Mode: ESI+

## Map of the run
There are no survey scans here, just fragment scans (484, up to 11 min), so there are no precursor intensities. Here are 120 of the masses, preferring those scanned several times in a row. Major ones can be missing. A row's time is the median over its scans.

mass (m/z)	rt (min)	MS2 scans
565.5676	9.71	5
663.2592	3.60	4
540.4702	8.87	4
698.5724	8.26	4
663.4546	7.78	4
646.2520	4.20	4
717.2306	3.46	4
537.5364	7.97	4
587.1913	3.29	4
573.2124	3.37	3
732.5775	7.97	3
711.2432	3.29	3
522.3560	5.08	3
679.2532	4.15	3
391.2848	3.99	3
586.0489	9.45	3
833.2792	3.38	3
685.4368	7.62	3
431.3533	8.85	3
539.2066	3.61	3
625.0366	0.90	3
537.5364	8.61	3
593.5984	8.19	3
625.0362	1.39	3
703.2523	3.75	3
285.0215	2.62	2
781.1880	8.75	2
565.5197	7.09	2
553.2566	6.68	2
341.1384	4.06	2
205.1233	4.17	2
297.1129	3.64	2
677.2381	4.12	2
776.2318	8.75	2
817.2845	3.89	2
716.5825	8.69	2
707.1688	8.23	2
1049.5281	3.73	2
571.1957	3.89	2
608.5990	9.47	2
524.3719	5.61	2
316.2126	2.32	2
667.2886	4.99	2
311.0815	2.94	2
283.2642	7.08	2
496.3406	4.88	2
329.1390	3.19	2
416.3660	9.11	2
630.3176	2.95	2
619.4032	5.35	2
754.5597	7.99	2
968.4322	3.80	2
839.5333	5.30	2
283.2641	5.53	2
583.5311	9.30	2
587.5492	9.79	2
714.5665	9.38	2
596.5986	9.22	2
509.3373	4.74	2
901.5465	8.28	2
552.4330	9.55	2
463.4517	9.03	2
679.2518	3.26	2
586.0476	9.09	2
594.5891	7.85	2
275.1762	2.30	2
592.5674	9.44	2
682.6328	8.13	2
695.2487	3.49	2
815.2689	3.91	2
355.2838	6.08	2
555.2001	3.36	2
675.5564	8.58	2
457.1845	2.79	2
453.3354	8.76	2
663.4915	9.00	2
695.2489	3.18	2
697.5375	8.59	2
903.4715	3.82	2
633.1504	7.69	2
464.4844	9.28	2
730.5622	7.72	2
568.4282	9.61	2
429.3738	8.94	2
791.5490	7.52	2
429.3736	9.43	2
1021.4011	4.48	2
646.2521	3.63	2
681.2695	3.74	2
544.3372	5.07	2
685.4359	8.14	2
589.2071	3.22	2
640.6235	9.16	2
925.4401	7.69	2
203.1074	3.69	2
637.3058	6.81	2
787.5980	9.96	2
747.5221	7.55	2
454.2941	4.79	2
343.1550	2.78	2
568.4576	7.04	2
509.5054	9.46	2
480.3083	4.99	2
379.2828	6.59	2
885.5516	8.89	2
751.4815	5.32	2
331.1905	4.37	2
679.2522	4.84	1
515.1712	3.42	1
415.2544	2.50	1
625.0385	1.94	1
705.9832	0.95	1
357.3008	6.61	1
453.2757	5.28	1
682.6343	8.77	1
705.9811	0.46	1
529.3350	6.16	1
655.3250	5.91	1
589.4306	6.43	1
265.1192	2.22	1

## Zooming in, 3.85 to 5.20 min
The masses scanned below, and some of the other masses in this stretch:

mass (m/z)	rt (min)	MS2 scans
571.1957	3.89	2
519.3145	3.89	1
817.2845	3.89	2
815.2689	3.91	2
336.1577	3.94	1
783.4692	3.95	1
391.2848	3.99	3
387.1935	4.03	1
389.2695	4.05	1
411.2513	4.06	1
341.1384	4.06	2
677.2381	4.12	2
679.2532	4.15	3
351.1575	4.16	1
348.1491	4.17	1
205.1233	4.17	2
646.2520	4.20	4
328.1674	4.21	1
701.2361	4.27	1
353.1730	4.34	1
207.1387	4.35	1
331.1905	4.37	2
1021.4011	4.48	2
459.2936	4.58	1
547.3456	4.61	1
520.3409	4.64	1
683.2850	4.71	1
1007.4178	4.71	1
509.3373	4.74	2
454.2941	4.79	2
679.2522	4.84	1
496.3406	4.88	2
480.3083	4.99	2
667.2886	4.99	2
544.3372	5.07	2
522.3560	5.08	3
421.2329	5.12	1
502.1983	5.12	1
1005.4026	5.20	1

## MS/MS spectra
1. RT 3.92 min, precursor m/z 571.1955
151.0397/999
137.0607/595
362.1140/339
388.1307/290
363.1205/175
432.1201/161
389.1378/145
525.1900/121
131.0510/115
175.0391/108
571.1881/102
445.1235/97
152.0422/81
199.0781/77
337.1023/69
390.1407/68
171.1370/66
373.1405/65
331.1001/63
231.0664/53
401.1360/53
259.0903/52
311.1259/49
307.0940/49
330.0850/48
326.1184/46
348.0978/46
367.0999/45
Neutral losses: CH2O2 to 525.1900. Fragments with one fitting formula: 137.0607 C8H9O2+.

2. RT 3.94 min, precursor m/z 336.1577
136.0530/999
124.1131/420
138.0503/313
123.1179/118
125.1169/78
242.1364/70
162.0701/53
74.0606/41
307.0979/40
Tentative composition C15H27ClNO5+.
Chance of each structure for C15H26ClNO5 [M+H]+:
  0.15 CC1(C)CC(OC(=O)CCC(=O)O)CC(C)(C)N1OCCCl (in silico)
  0.85 other

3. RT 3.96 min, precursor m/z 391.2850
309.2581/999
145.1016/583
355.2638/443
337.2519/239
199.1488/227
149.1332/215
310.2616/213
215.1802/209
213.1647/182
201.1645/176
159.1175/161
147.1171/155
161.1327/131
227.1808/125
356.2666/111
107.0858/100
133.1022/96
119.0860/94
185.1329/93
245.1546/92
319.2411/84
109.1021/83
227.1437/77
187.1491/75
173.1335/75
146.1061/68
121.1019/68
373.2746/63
Peaks explained: 355.2638 C24H35O2+, 309.2581 C23H33+, 199.1488 C15H19+, 145.1016 C11H13+. [M+H]+ of 12-Ketolithocholic acid (C24H38O4); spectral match. CC(CCC(=O)O)C1CCC2C3CCC4CC(O)CCC4(C)C3CC(=O)C12C. Class: Lipids and lipid-like molecules / Steroids and steroid derivatives.

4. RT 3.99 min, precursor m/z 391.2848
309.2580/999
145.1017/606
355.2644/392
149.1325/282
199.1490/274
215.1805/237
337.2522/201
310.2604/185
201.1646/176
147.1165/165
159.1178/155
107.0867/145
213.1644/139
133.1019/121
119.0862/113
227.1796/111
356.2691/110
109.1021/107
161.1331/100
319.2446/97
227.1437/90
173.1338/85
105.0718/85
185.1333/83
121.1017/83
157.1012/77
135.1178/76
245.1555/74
Losses: H4O2 (two waters) to 355.2644. [M+H]+, C24H38O4, CC12C(=O)CC3C(CCC4CC(O)CCC43C)C1CCC2C(C)CCC(=O)O, 12-Ketolithocholic acid [level 2]. (Steroids and steroid derivatives)

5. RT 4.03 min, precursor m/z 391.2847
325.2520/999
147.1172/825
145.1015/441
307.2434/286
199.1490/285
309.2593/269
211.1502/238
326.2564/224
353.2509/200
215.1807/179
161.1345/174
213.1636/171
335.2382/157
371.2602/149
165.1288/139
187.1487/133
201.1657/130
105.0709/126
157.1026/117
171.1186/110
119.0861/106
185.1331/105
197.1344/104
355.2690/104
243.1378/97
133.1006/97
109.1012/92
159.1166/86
Fragments: 307.2434 C23H31+, 147.1172 C11H15+, 145.1015 C11H13+. Tentatively 12-Ketolithocholic acid, CC(CCC(=O)O)C1CCC2C3CCC4CC(O)CCC4(C)C3CC(=O)C12C (C24H38O4, [M+H]+). Class: Steroids and steroid derivatives.
Chance of each structure for C24H38O4 [M+H]+:
  0.51 12-Ketolithocholic acid, CC(CCC(=O)O)C1CCC2C3CCC4CC(O)CCC4(C)C3CC(=O)C12C
  0.04 7beta-Hydroxy-12-oxo-5beta-cholan-24-oic Acid, CC(CCC(=O)O)C1CCC2C3C(O)CC4CCCCC4(C)C3CC(=O)C12C
  0.45 other

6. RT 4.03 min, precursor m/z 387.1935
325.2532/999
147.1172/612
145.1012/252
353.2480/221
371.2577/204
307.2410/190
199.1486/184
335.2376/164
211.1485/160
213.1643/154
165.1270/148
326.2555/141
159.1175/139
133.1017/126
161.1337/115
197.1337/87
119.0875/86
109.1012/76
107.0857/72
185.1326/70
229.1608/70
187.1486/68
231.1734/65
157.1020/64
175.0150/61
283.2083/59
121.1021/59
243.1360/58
Tentative composition C21H27N2O5+. This scan alone may not settle the call. Much of the strong signal is not assigned to this ion.

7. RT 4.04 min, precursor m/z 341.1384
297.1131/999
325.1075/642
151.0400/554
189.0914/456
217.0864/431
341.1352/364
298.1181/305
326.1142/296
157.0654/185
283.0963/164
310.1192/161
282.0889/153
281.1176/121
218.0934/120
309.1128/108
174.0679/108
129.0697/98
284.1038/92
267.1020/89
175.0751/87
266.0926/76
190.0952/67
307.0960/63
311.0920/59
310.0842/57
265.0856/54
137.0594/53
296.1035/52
Assigned ions: 325.1075 C19H17O5+, 297.1131 C18H17O4+. [M+H]+ of C20H20O5. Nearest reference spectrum alpha-guaiaconic acid, c1(-c2ccc(O)c(OC)c2)oc(-c2ccc(O)c(OC)c2)c(C)c1C; the fit is partial, so an isomer is as likely. Compound class: Phenols.

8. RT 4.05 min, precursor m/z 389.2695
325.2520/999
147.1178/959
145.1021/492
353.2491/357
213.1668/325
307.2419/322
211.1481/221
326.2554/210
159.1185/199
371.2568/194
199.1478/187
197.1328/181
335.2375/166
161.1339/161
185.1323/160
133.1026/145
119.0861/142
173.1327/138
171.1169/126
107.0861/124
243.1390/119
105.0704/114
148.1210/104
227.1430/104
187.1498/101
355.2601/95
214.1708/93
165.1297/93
Neutral losses: 2 H2O to 353.2491, 3 H2O to 335.2375. Assigned product ions: 353.2491 C24H33O2+, 147.1178 C11H15+, 145.1021 C11H13+. The ion is C24H37O4+. Class: Steroids and steroid derivatives.

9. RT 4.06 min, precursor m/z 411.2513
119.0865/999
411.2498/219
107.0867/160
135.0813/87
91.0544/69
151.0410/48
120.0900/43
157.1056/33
Tentative composition C24H36NaO4+. This scan alone may not settle the call.

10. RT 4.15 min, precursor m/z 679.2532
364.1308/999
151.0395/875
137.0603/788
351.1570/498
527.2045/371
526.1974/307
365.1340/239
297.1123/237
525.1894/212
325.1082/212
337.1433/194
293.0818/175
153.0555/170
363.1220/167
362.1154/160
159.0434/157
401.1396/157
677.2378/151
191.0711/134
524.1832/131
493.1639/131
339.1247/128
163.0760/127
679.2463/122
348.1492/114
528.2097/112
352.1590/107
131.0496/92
Fragments with one fitting formula: 153.0555 C8H9O3+. Formula candidates: C38H40NaO10+ 0.11.

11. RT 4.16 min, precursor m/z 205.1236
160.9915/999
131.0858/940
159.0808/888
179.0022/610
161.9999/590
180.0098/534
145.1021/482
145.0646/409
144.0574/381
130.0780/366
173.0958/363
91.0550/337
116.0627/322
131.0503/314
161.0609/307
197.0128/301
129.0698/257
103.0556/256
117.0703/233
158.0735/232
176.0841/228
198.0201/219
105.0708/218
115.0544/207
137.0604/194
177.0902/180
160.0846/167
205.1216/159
Neutral losses: C2H4O2 to 145.1021, C5H8 to 137.0604. Assigned product ions: 159.0808 C11H11O+, 145.1021 C11H13+, 131.0858 C10H11+. Tentative composition C13H17O2+.

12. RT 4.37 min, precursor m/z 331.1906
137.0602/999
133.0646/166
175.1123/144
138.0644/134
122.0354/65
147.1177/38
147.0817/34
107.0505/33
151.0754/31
Likely dihydroguaiaretic acid, COc1cc(CC(C)C(C)Cc2ccc(O)c(OC)c2)ccc1O (C20H26O4, [M+H]+). Class: Dibenzylbutane lignans.
Chance of each structure for C20H26O4 [M+H]+:
  0.73 dihydroguaiaretic acid, COc1cc(CC(C)C(C)Cc2ccc(O)c(OC)c2)ccc1O
  0.27 other

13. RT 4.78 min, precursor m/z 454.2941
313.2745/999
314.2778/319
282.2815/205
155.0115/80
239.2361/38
Assigned product ions: 313.2745 C19H37O3+, 282.2815 C18H36NO+, 155.0115 C3H8O5P+. Level 3: LPE 16:0 | C21H44NO7P | [M+H]+. Branching and the place of the chain on the backbone are not determined.

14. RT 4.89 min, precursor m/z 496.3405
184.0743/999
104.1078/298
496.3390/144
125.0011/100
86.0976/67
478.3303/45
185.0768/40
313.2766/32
Fragment formulas: 184.0743 C5H15NO4P+, 125.0011 C2H6O4P+, 104.1078 C5H14NO+, 86.0976 C5H12N+. Lipid: LPC 16:0 (C24H50NO7P, [M+H]+). The spectrum gives chain length, not branching or attachment site.

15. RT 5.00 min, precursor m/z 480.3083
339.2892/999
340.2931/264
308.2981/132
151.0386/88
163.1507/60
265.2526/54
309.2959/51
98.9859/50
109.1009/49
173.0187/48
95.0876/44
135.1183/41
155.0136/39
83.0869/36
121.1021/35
Fragments: 135.1183 C10H15+, 109.1009 C8H13+. LPE 18:1, C23H46NO7P, [M+H]+; lysophosphatidylethanolamine by its class-specific fragments. Double-bond position and branching are not determined.

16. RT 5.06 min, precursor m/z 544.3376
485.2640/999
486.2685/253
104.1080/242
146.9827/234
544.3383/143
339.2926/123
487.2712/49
Neutral losses: C3H9N to 485.2640. The ion is C26H52NNaO7P+.

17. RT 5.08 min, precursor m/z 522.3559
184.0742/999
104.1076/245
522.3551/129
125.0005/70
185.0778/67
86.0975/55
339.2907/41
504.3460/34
Fragments: 339.2907 C21H39O3+, 184.0742 C5H15NO4P+, 125.0005 C2H6O4P+, 104.1076 C5H14NO+, 86.0975 C5H12N+. [M+H]+ of LPC 18:1, C26H52NO7P (rule-based lipid annotation).

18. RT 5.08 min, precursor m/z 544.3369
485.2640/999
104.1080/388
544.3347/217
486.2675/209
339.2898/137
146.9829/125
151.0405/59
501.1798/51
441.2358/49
Elutes with scan 17, and the two masses fit one molecule, C26H52NO7P, as [M+H]+ there and [M+Na]+ here. The ion is then C26H52NNaO7P+.

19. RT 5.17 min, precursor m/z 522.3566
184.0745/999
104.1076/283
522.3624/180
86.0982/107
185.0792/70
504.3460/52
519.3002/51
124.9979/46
Fragments: 504.3460 C26H51NO6P+, 184.0745 C5H15NO4P+, 104.1076 C5H14NO+. LPC 18:1, C26H52NO7P, [M+H]+; lysophosphatidylcholine by its class-specific fragments.

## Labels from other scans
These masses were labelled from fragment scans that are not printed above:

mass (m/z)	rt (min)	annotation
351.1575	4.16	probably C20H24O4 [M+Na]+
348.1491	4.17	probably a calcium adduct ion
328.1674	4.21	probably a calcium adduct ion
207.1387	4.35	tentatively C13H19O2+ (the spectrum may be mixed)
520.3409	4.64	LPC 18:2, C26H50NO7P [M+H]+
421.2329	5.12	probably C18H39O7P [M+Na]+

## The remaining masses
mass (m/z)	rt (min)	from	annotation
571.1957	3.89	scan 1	not assigned
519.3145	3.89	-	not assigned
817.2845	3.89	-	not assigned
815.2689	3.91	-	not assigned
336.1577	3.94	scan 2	tentatively C15H27ClNO5+
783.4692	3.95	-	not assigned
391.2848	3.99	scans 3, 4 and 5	putatively 12-Ketolithocholic acid, C24H38O4 [M+H]+
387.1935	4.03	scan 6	tentatively C21H27N2O5+ (the spectrum may be mixed)
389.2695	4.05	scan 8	C24H37O4+
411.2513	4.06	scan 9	tentatively C24H36NaO4+
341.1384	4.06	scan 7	tentatively alpha-guaiaconic acid or an isomer, C20H20O5 [M+H]+
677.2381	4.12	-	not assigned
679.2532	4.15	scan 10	not assigned
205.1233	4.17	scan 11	tentatively C13H17O2+
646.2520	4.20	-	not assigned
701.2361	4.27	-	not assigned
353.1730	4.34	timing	probably [M+Na]+ of the molecule that gives 331.1905 (likely dihydroguaiaretic acid)
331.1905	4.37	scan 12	likely dihydroguaiaretic acid, C20H26O4 [M+H]+
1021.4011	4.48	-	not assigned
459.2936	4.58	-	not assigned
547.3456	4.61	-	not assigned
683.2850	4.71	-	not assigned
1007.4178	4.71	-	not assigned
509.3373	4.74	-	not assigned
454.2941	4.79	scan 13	LPE 16:0, C21H44NO7P [M+H]+
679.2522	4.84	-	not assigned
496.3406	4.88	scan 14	LPC 16:0, C24H50NO7P [M+H]+
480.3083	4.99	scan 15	LPE 18:1, C23H46NO7P [M+H]+
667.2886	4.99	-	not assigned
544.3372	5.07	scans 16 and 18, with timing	probably [M+Na]+ of the molecule that gives 522.3560 (LPC 18:1)
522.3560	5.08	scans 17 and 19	LPC 18:1, C26H52NO7P [M+H]+
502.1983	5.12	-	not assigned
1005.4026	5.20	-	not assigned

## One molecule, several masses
- At 4.37 min, 2 masses probably come from one molecule, likely dihydroguaiaretic acid (C20H26O4): 331.1905 [M+H]+ and 353.1730 [M+Na]+.
- At 5.08 min, 2 masses probably come from one molecule, LPC 18:1 (C26H52NO7P): 522.3560 [M+H]+ and 544.3372 [M+Na]+.